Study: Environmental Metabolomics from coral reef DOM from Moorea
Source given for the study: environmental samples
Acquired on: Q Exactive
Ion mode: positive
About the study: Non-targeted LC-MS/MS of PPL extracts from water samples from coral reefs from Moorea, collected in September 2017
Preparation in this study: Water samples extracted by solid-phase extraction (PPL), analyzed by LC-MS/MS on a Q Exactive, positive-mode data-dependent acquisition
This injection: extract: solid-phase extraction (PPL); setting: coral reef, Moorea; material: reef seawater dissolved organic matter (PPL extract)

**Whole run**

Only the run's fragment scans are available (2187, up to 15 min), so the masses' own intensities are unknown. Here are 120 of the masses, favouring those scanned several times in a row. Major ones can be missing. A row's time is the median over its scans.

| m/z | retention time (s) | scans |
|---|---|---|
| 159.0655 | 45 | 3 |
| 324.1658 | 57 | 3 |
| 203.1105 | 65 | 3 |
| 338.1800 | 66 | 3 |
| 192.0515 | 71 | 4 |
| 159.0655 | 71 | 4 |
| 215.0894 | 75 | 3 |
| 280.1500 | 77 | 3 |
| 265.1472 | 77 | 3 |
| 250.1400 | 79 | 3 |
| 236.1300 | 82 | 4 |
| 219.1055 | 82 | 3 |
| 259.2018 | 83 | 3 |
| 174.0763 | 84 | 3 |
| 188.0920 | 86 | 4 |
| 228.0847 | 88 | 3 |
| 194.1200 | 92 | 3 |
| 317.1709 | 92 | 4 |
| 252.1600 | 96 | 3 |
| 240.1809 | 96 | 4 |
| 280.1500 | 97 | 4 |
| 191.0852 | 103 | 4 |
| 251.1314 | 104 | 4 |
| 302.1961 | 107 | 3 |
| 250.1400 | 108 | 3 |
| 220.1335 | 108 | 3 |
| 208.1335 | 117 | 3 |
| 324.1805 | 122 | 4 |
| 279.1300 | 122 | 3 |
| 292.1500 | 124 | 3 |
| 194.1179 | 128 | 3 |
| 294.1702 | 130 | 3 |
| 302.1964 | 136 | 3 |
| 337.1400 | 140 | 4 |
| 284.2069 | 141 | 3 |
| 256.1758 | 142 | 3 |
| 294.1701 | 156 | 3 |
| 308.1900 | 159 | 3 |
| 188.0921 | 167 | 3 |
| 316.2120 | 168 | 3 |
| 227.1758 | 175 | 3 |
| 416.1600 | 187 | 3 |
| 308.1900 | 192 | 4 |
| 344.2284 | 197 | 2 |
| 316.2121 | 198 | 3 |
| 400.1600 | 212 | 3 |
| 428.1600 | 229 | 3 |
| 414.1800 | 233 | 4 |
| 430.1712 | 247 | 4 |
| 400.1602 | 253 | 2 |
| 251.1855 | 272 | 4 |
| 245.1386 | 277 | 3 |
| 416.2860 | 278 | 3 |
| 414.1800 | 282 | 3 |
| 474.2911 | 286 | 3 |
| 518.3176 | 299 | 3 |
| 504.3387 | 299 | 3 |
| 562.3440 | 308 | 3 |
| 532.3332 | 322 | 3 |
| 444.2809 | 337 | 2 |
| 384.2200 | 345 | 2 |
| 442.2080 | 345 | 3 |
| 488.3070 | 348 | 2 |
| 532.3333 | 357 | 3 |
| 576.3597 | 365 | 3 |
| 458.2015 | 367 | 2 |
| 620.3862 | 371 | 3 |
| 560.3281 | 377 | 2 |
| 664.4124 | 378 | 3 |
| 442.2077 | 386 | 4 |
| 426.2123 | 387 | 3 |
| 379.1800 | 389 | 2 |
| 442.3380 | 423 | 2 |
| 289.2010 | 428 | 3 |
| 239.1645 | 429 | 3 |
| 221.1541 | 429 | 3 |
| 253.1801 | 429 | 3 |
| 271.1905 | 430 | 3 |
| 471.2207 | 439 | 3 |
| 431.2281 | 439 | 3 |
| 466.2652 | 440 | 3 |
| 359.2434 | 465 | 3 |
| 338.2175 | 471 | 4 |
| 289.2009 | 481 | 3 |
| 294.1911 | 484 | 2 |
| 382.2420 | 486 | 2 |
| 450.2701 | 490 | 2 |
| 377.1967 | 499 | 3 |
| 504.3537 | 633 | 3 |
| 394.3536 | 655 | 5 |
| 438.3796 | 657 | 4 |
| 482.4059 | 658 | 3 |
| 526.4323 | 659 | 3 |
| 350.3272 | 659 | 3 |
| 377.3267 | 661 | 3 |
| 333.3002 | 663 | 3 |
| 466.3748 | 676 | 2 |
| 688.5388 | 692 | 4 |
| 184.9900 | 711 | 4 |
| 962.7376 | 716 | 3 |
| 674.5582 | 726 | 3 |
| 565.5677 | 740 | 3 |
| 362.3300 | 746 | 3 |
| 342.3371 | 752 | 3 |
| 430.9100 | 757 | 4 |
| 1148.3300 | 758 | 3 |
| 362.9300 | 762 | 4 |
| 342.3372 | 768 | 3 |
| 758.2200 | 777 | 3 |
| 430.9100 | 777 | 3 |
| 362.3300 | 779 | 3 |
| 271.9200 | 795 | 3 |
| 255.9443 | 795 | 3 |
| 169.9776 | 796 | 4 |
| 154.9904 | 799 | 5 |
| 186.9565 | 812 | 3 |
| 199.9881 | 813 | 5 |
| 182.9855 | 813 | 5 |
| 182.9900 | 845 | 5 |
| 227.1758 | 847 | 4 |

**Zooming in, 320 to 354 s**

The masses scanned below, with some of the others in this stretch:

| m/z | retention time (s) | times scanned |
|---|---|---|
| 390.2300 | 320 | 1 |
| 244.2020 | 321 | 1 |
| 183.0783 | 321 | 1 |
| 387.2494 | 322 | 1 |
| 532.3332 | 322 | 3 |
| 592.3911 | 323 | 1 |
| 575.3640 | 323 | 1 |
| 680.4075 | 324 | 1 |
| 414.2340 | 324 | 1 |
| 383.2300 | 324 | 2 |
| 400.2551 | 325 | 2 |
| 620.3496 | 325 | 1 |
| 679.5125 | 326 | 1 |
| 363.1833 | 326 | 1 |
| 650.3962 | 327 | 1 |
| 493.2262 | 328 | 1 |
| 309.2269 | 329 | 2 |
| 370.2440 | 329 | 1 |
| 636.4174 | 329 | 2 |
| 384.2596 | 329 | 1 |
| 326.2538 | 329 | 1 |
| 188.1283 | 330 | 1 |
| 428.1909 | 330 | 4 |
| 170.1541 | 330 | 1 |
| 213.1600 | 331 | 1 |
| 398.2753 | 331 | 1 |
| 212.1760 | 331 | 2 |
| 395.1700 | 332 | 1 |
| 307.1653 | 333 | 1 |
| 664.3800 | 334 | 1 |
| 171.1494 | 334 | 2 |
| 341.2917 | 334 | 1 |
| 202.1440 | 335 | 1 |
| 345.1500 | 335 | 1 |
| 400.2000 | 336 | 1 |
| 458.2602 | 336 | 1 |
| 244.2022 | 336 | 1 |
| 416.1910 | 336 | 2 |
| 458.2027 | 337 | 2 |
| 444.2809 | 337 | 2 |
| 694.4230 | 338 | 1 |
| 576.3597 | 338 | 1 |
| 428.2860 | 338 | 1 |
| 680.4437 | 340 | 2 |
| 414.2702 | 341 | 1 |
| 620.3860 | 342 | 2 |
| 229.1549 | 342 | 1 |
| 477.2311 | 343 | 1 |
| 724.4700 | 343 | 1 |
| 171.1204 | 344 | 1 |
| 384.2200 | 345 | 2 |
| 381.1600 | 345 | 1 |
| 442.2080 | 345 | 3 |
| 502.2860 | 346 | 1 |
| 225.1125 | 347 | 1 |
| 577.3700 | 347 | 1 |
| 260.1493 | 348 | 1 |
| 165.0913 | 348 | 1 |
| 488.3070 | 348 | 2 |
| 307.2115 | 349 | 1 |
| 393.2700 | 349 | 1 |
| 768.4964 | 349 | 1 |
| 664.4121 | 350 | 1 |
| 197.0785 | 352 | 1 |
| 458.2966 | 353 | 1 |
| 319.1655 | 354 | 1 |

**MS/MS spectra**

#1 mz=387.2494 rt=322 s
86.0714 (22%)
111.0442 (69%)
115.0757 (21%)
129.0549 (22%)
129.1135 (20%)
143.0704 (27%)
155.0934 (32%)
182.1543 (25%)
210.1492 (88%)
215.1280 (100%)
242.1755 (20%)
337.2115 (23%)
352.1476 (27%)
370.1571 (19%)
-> Ion formula probably C19H35N2O6+. Estimated probability 0.84.
Fragment ions:
  242.1755 = C13H24NO3+
  215.1280 = C11H19O4+
  210.1492 = C12H20NO2+
  182.1543 = C11H20NO+
  143.0704 = C7H11O3+
  129.0549 = C6H9O3+
  115.0757 = C6H11O2+
  111.0442 = C6H7O2+

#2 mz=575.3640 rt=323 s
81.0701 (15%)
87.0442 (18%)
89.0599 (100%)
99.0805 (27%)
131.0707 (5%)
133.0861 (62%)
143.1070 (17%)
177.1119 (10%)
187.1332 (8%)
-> Ion formula probably C26H55O13+. Estimated probability 0.81. Likely class: Organooxygen compounds.
Fragment ions:
  187.1332 = C10H19O3+
  177.1119 = C8H17O4+
  143.1070 = C8H15O2+
  133.0861 = C6H13O3+
  131.0707 = C6H11O3+
  99.0805 = C6H11O+
  89.0599 = C4H9O2+
  87.0442 = C4H7O2+
  81.0701 = C6H9+

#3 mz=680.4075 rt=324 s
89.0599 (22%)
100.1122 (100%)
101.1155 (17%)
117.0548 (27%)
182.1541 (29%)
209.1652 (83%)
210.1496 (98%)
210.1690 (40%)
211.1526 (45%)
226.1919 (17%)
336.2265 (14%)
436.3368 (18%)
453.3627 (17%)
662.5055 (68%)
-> Ion formula probably C29H62NO16+. This scan alone may not settle the call.

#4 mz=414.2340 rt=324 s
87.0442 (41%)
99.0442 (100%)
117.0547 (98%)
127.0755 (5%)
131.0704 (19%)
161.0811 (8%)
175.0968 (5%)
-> Likely formula C17H32O10 ([M+NH4]+, ion C17H36NO10+). Estimated probability 0.98. Likely class: Carboxylic acids and derivatives.
Fragment ions:
  175.0968 = C8H15O4+
  161.0811 = C7H13O4+
  131.0704 = C6H11O3+
  127.0755 = C7H11O2+
  117.0547 = C5H9O3+
  99.0442 = C5H7O2+
  87.0442 = C4H7O2+
Possible structures for C17H32O10 [M+NH4]+ (probability):
  COC(=O)CCOCCOCCOCCOCCOCCOCCC(=O)O 0.22
  COC(=O)CCOCCOCCOCCOCCOCCOCC(=O)OC 0.10
  not listed 0.68

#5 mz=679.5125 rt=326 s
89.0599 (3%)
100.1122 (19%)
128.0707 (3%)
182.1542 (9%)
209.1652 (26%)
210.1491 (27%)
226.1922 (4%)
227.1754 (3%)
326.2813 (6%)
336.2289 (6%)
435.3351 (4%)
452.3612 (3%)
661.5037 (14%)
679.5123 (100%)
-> Tentatively O=C1CCCCC(=O)NCCCCCCNC(=O)CCCCC(=O)NCCCCCCNC(=O)CCCCC(=O)NCCCCCCN1 or a related isomer (C36H66N6O6, [M+H]+). Estimated probability 0.51. Likely class: Lactams.
Fragment ions:
  679.5123 = C36H67N6O6+ (precursor)
  661.5037 = C36H65N6O5+ (H2O lost)
  435.3351 = C26H45NO4+•
  336.2289 = C18H30N3O3+
  326.2813 = C18H36N3O2+
  227.1754 = C12H23N2O2+
  226.1922 = C12H24N3O+
  210.1491 = C12H20NO2+
  209.1652 = C12H21N2O+
  182.1542 = C11H20NO+
  128.0707 = C6H10NO2+
  100.1122 = C6H14N+
Possible structures for C36H66N6O6 [M+H]+ (probability):
  O=C1CCCCC(=O)NCCCCCCNC(=O)CCCCC(=O)NCCCCCCNC(=O)CCCCC(=O)NCCCCCCN1 0.35
  not listed 0.65

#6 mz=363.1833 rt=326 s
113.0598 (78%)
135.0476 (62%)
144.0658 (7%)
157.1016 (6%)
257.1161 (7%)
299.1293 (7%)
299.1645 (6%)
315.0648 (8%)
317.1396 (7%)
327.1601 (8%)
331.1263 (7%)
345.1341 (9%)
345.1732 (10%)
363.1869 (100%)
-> Precursor loses H2O to 345.1732. By mass alone: 157.1016 C12H13+, 144.0658 C6H10NO3+, 113.0598 C6H9O2+.

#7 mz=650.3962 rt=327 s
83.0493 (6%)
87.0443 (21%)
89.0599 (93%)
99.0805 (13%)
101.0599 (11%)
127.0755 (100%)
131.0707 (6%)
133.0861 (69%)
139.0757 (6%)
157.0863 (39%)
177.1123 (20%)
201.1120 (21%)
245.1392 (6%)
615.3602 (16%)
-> Likely formula C28H56O15 ([M+NH4]+, ion C28H60NO15+). Estimated probability 0.89.
Fragment ions:
  615.3602 = C28H55O14+ (H2O + NH3 lost)
  245.1392 = C12H21O5+
  201.1120 = C10H17O4+
  177.1123 = C8H17O4+
  157.0863 = C8H13O3+
  139.0757 = C8H11O2+
  133.0861 = C6H13O3+
  131.0707 = C6H11O3+
  127.0755 = C7H11O2+
  101.0599 = C5H9O2+
  99.0805 = C6H11O+
  89.0599 = C4H9O2+
  87.0443 = C4H7O2+
  83.0493 = C5H7O+

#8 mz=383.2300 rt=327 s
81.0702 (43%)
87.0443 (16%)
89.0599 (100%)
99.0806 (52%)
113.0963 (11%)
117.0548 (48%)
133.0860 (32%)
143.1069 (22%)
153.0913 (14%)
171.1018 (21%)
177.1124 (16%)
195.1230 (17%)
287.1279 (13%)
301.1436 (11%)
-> By mass alone: 171.1018 C9H15O3+, 153.0913 C9H13O2+, 143.1069 C8H15O2+, 133.0860 C6H13O3+, 117.0548 C5H9O3+, 113.0963 C7H13O+, 99.0806 C6H11O+, 89.0599 C4H9O2+, 87.0443 C4H7O2+, 81.0702 C6H9+.

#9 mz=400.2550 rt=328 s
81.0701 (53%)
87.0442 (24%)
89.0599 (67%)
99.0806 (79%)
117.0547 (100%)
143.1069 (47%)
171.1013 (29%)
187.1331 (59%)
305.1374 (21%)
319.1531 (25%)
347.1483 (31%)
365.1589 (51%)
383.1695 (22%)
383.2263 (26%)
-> Likely formula C17H34O9 ([M+NH4]+, ion C17H38NO9+). Estimated probability 0.87.
Fragment ions:
  187.1331 = C10H19O3+
  171.1013 = C9H15O3+
  143.1069 = C8H15O2+
  117.0547 = C5H9O3+
  99.0806 = C6H11O+
  89.0599 = C4H9O2+
  87.0442 = C4H7O2+
  81.0701 = C6H9+

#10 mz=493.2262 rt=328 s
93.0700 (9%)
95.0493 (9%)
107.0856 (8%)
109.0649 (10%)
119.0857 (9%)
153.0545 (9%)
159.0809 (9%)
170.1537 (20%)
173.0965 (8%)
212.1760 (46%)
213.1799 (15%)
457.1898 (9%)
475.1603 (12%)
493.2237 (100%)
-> Likely formula C20H38O12 ([M+Na]+, ion C20H38NaO12+). Estimated probability 0.87. Likely class: Carboxylic acids and derivatives. Another ion of the same compound would help confirm this.
Fragment ions:
  493.2237 = C20H38NaO12+ (precursor)
  173.0965 = C12H13O+
  159.0809 = C11H11O+
  153.0545 = C8H9O3+
  119.0857 = C9H11+
  109.0649 = C7H9O+
  107.0856 = C8H11+
  95.0493 = C6H7O+
  93.0700 = C7H9+

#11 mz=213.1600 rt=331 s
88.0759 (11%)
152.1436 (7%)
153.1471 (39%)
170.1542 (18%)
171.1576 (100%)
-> Composition C11H21N2O2+; not identified further. This scan alone may not settle the call. Some main peaks are unassigned, so the spectrum may be mixed.

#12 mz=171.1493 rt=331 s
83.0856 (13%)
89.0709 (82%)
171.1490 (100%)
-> Likely formula C9H18N2O ([M+H]+, ion C9H19N2O+). Estimated probability 0.93.
Fragment ions:
  171.1490 = C9H19N2O+ (precursor)
  89.0709 = C3H9N2O+ (C6H10 lost)
  83.0856 = C6H11+ (C3H8N2O lost)
Possible structures for C9H18N2O [M+H]+ (probability):
  2-amino-N-cyclohexylpropanamide, CC(N)C(=O)NC1CCCCC1 0.08
  2-(methylamino)-N-(1-methylcyclopentyl)acetamide, CNCC(=O)NC1(C)CCCC1 0.04
  1-Cyclohexyl-3-ethylurea, CCNC(=O)NC1CCCCC1 0.04
  not listed 0.84

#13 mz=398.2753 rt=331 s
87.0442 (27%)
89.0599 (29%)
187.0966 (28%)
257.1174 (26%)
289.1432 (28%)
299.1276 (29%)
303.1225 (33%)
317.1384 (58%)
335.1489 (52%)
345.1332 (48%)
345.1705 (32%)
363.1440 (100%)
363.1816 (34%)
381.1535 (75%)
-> Composition C18H40NO8+; not identified further. Another ion of the same compound would help confirm this. Some main peaks are unassigned, so the spectrum may be mixed.

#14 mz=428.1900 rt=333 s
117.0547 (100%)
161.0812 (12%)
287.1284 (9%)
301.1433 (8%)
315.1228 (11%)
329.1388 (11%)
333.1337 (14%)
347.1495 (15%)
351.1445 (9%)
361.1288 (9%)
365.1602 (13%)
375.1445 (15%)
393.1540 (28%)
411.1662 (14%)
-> Likely formula C20H26O9 ([M+NH4]+, ion C20H30NO9+). Estimated probability 0.90.
Fragment ions:
  411.1662 = C20H27O9+ (NH3 lost)
  393.1540 = C20H25O8+ (H2O + NH3 lost)
  375.1445 = C20H23O7+ (2 H2O + NH3 lost)
  365.1602 = C19H25O7+ (CH5NO2 lost)
  361.1288 = C19H21O7+
  351.1445 = C18H23O7+ (C2H7NO2 lost)
  347.1495 = C19H23O6+
  333.1337 = C18H21O6+
  329.1388 = C19H21O5+
  315.1228 = C18H19O5+
  301.1433 = C18H21O4+
  287.1284 = C17H19O4+
  161.0812 = C7H13O4+
  117.0547 = C5H9O3+

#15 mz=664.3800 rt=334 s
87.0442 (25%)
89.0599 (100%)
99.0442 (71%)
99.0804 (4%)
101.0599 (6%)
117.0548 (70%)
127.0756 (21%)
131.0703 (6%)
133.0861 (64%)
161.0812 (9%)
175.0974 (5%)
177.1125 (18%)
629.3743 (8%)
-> By mass alone: 161.0812 C7H13O4+, 133.0861 C6H13O3+, 131.0703 C6H11O3+, 127.0756 C7H11O2+, 117.0548 C5H9O3+, 101.0599 C5H9O2+, 99.0442 C5H7O2+, 89.0599 C4H9O2+, 87.0442 C4H7O2+. Ranked ion formulas (unconfirmed): C30H60NNaO11P+, score 0.15.

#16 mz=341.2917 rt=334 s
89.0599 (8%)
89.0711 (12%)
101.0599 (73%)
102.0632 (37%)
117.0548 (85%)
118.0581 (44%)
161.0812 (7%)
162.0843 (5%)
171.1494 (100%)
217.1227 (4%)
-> Ion formula probably C18H37N4O2+. Estimated probability 0.88.
Fragment ions:
  171.1494 = C9H19N2O+
  101.0599 = C5H9O2+
  89.0711 = C3H9N2O+

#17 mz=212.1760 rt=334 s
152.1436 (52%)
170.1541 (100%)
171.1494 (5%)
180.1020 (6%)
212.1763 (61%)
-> Likely formula C11H21N3O ([M+H]+, ion C11H22N3O+). Estimated probability 0.81.
Fragment ions:
  212.1763 = C11H22N3O+ (precursor)
  171.1494 = C9H19N2O+ (C2H3N lost)
  170.1541 = C10H20NO+ (CH2N2 lost)
  152.1436 = C10H18N+ (CH4N2O lost)

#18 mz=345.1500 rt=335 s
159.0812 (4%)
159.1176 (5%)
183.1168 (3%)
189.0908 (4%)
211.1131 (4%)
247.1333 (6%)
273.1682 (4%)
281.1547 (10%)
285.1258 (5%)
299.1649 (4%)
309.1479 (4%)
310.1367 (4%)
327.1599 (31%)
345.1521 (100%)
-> No annotation.

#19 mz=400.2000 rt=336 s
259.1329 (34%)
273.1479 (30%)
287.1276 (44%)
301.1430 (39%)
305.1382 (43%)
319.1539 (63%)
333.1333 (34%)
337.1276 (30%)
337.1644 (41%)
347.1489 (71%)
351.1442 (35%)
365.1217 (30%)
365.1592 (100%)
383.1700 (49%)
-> No confident match or formula.

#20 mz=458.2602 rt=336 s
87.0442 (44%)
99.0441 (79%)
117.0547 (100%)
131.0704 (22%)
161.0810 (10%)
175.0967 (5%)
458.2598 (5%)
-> Likely formula C19H36O11 ([M+NH4]+, ion C19H40NO11+). Estimated probability 0.97. Likely class: Carboxylic acids and derivatives.
Fragment ions:
  458.2598 = C19H40NO11+ (precursor)
  175.0967 = C8H15O4+
  161.0810 = C7H13O4+
  131.0704 = C6H11O3+
  117.0547 = C5H9O3+
  99.0441 = C5H7O2+
  87.0442 = C4H7O2+
Possible structures for C19H36O11 [M+NH4]+ (probability):
  COC(=O)CCOCCOCCOCCOCCOCCOCCOCCC(=O)O 0.22
  COC(=O)CCOCCOCCOCCOCCOCCOCCOCC(=O)OC 0.14
  not listed 0.64

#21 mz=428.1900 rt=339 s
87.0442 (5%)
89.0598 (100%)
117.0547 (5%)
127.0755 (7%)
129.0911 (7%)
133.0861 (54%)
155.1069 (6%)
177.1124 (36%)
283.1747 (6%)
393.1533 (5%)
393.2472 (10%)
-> By mass alone: 155.1069 C9H15O2+, 133.0861 C6H13O3+, 129.0911 C7H13O2+, 127.0755 C7H11O2+, 117.0547 C5H9O3+, 89.0598 C4H9O2+, 87.0442 C4H7O2+. Ranked ion formulas (unconfirmed): C18H31NNaO9+, score 0.31.

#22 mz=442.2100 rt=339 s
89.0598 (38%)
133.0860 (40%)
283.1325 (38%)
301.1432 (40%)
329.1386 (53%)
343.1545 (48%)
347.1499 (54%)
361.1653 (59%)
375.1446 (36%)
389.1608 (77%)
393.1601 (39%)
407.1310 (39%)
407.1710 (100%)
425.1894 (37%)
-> By mass alone: 133.0860 C6H13O3+, 89.0598 C4H9O2+.

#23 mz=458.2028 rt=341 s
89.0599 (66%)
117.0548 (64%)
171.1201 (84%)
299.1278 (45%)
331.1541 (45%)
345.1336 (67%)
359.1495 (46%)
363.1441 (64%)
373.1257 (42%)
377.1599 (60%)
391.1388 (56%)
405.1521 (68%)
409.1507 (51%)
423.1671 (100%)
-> Likely formula C21H28O10 ([M+NH4]+, ion C21H32NO10+). Estimated probability 0.91.
Fragment ions:
  409.1507 = C20H25O9+
  391.1388 = C20H23O8+
  377.1599 = C20H25O7+
  363.1441 = C19H23O7+
  359.1495 = C20H23O6+
  345.1336 = C19H21O6+
  331.1541 = C19H23O5+
  299.1278 = C18H19O4+
  117.0548 = C5H9O3+
  89.0599 = C4H9O2+

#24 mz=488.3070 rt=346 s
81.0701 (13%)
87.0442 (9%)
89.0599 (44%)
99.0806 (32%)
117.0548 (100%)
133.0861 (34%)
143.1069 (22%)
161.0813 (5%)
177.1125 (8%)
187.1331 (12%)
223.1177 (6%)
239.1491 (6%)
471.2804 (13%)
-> Likely formula C21H42O11 ([M+NH4]+, ion C21H46NO11+). Estimated probability 0.99.
Fragment ions:
  471.2804 = C21H43O11+ (NH3 lost)
  239.1491 = C10H23O6+
  223.1177 = C9H19O6+
  187.1331 = C10H19O3+
  177.1125 = C8H17O4+
  161.0813 = C7H13O4+
  143.1069 = C8H15O2+
  133.0861 = C6H13O3+
  117.0548 = C5H9O3+
  99.0806 = C6H11O+
  89.0599 = C4H9O2+
  87.0442 = C4H7O2+
  81.0701 = C6H9+

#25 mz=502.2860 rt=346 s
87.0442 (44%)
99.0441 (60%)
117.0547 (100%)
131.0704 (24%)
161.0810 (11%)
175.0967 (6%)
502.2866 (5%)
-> Likely formula C21H40O12 ([M+NH4]+, ion C21H44NO12+). Estimated probability 0.99.
Fragment ions:
  502.2866 = C21H44NO12+ (precursor)
  175.0967 = C8H15O4+
  161.0810 = C7H13O4+
  131.0704 = C6H11O3+
  117.0547 = C5H9O3+
  99.0441 = C5H7O2+
  87.0442 = C4H7O2+
Possible structures for C21H40O12 [M+NH4]+ (probability):
  COC(=O)CCOCCOCCOCCOCCOCCOCCOCCOCCC(=O)O 0.28
  COC(=O)CCOCCOCCOCCOCCOCCOCCOCCOCC(=O)OC 0.14
  CC(=O)OCCOCCOCCOCCOCCOCCOCCOCCOCCC(=O)O 0.06
  not listed 0.52

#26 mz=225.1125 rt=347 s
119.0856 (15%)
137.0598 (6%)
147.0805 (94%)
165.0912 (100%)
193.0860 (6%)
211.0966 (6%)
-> Composition C12H17O4+; not identified further. Estimated probability 1.00.
Fragment ions:
  211.0966 = C11H15O4+ (CH2 lost)
  193.0860 = C11H13O3+ (CH4O lost)
  165.0912 = C10H13O2+ (C2H4O2 lost)
  147.0805 = C10H11O+ (C2H6O3 lost)
  137.0598 = C8H9O2+ (C4H8O2 lost)
  119.0856 = C9H11+

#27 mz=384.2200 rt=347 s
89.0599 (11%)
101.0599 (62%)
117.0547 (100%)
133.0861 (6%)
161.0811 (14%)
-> By mass alone: 161.0811 C7H13O4+, 133.0861 C6H13O3+, 117.0547 C5H9O3+, 101.0599 C5H9O2+, 89.0599 C4H9O2+. Ranked ion formulas (unconfirmed): C20H34NO4S+, score 0.28.

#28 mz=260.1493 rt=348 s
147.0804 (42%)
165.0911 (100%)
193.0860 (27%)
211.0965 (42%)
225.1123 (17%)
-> Composition C12H22NO5+; not identified further. Estimated probability 1.00.
Fragment ions:
  225.1123 = C12H17O4+ (H2O + NH3 lost)
  211.0965 = C11H15O4+
  193.0860 = C11H13O3+
  165.0911 = C10H13O2+
  147.0804 = C10H11O+

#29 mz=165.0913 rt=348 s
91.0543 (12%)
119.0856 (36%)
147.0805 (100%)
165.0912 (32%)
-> Composition C10H13O2+; not identified further. Estimated probability 1.00.
Fragment ions:
  165.0912 = C10H13O2+ (precursor)
  147.0805 = C10H11O+ (H2O lost)
  119.0856 = C9H11+ (CH2O2 lost)
  91.0543 = C7H7+ (C3H6O2 lost)

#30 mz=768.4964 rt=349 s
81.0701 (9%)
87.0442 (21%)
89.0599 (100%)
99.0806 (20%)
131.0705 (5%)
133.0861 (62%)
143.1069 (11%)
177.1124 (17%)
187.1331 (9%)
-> Likely formula C34H70O17 ([M+NH4]+, ion C34H74NO17+). Estimated probability 0.92. Likely class: Organooxygen compounds.
Fragment ions:
  187.1331 = C10H19O3+
  177.1124 = C8H17O4+
  143.1069 = C8H15O2+
  133.0861 = C6H13O3+
  131.0705 = C6H11O3+
  99.0806 = C6H11O+
  89.0599 = C4H9O2+
  87.0442 = C4H7O2+
  81.0701 = C6H9+
Possible structures for C34H70O17 [M+NH4]+ (probability):
  CCC(CO)(COCCOCCOCCOCCOCCOCCOCCO)COCCOCCOCCOCCOCCOCCOCCO (in silico) 0.07
  CCC(COCCOCCOCCOCCO)(COCCOCCOCCOCCOCCO)COCCOCCOCCOCCOCCO (in silico) 0.04
  not listed 0.89

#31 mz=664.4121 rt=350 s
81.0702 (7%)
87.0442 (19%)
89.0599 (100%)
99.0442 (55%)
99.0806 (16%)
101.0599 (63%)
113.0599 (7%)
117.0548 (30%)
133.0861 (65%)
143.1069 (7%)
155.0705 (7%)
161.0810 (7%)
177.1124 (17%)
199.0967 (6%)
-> Likely formula C29H58O15 ([M+NH4]+, ion C29H62NO15+). Estimated probability 0.93.
Fragment ions:
  199.0967 = C10H15O4+
  177.1124 = C8H17O4+
  161.0810 = C7H13O4+
  155.0705 = C8H11O3+
  143.1069 = C8H15O2+
  133.0861 = C6H13O3+
  117.0548 = C5H9O3+
  113.0599 = C6H9O2+
  101.0599 = C5H9O2+
  99.0806 = C6H11O+
  99.0442 = C5H7O2+
  89.0599 = C4H9O2+
  87.0442 = C4H7O2+
  81.0702 = C6H9+

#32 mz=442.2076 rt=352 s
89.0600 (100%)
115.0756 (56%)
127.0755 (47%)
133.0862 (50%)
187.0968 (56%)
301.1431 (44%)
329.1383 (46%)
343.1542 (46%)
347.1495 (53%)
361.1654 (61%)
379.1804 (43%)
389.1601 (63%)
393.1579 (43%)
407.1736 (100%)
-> Likely formula C21H28O9 ([M+NH4]+, ion C21H32NO9+). Estimated probability 0.95.
Fragment ions:
  389.1601 = C21H25O7+ (2 H2O + NH3 lost)
  361.1654 = C20H25O6+
  347.1495 = C19H23O6+
  343.1542 = C20H23O5+
  329.1383 = C19H21O5+
  301.1431 = C18H21O4+
  187.0968 = C9H15O4+
  133.0862 = C6H13O3+
  127.0755 = C7H11O2+
  115.0756 = C6H11O2+
  89.0600 = C4H9O2+

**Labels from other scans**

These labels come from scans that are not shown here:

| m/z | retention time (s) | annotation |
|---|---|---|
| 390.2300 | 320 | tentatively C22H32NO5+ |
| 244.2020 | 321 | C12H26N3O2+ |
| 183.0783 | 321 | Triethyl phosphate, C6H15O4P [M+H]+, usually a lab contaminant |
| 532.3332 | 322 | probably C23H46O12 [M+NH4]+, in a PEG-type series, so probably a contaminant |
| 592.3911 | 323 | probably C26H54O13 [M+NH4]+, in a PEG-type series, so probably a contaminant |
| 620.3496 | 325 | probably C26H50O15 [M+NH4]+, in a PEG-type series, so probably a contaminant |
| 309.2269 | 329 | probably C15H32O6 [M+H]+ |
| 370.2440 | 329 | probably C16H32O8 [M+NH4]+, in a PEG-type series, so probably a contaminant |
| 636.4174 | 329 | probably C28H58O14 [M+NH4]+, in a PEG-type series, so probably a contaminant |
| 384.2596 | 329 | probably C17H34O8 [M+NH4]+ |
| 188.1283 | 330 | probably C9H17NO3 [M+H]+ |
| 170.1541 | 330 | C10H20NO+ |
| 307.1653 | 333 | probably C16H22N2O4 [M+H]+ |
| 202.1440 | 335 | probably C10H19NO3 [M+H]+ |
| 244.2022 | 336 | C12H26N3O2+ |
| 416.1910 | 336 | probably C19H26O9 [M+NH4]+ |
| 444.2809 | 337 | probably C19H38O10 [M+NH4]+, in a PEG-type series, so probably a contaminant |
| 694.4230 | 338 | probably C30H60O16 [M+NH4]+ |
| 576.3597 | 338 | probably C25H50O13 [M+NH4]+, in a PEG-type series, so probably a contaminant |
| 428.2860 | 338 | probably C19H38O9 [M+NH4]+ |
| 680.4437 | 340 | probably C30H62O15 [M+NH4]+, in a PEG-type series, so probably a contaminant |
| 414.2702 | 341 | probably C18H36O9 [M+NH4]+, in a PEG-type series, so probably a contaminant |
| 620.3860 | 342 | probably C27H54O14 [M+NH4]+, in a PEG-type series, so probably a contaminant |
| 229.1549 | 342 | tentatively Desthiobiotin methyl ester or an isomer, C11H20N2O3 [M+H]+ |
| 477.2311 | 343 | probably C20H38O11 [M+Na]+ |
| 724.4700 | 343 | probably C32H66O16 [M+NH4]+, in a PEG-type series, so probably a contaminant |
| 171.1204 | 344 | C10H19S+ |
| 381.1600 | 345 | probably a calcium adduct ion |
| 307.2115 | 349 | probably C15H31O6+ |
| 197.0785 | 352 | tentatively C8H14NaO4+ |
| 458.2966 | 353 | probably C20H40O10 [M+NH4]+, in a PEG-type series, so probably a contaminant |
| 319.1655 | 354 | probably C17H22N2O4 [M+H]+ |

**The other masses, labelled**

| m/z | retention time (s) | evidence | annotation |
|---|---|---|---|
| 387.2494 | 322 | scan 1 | tentatively C19H35N2O6+ |
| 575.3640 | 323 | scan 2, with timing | probably [M+H]+ of the molecule that gives 592.3911 (C26H54O13), in a PEG-type series, so probably a contaminant |
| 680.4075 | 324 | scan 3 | tentatively C29H62NO16+, in a PEG-type series, so probably a contaminant |
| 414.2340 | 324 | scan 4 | probably C17H32O10 [M+NH4]+, in a PEG-type series, so probably a contaminant |
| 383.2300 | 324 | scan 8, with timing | probably [M+H]+ of the molecule that gives 400.2551 (C17H34O9), in a PEG-type series, so probably a contaminant |
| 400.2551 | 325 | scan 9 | probably C17H34O9 [M+NH4]+, in a PEG-type series, so probably a contaminant |
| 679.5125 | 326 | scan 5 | tentatively O=C1CCCCC(=O)NCCCCCCNC(=O)CCCCC(=O)NCCCCCCNC(=O)CCCCC(=O)NCCCCCCN1 or an isomer, C36H66N6O6 [M+H]+, usually a lab contaminant |
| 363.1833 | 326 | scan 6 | unknown |
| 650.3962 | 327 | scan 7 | probably C28H56O15 [M+NH4]+ |
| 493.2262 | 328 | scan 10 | probably C20H38O12 [M+Na]+ |
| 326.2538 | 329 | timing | probably [M+NH4]+ of the molecule that gives 309.2269 (C15H32O6) |
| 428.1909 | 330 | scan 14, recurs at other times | probably C20H26O9 [M+NH4]+ (perhaps background, or a peak's tail) |
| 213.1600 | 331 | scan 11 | probably C11H21N2O2+ (the spectrum may be mixed) |
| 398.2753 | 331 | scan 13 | probably C18H40NO8+ (the spectrum may be mixed) |
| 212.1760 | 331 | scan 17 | probably C11H21N3O [M+H]+ |
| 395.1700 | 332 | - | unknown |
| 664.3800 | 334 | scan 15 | unknown |
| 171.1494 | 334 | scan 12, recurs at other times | probably C9H18N2O [M+H]+ (perhaps background, or a peak's tail) |
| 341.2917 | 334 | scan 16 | tentatively C18H37N4O2+ |
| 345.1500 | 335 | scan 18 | unknown |
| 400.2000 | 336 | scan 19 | unknown |
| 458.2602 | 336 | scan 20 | probably C19H36O11 [M+NH4]+, in a PEG-type series, so probably a contaminant |
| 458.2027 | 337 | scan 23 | probably C21H28O10 [M+NH4]+ |
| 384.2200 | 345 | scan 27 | unknown |
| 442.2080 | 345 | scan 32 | probably C21H28O9 [M+NH4]+ |
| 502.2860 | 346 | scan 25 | probably C21H40O12 [M+NH4]+, in a PEG-type series, so probably a contaminant |
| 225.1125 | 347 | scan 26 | C12H17O4+ |
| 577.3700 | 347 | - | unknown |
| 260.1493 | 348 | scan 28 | C12H22NO5+ |
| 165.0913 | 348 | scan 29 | C10H13O2+ |
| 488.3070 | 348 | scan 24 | probably C21H42O11 [M+NH4]+, in a PEG-type series, so probably a contaminant |
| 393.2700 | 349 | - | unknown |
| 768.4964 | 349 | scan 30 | probably C34H70O17 [M+NH4]+, in a PEG-type series, so probably a contaminant |
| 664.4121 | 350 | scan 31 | probably C29H58O15 [M+NH4]+, in a PEG-type series, so probably a contaminant |

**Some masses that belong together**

- At 323 s, 2 masses probably come from one molecule, C26H54O13, in a PEG-type series, so probably a contaminant: 592.3911 [M+NH4]+ and 575.3640 [M+H]+.
- At 325 s, 2 masses probably come from one molecule, C17H34O9, in a PEG-type series, so probably a contaminant: 400.2551 [M+NH4]+ and 383.2300 [M+H]+.
- At 329 s, 2 masses probably come from one molecule, C15H32O6: 309.2269 [M+H]+ and 326.2538 [M+NH4]+.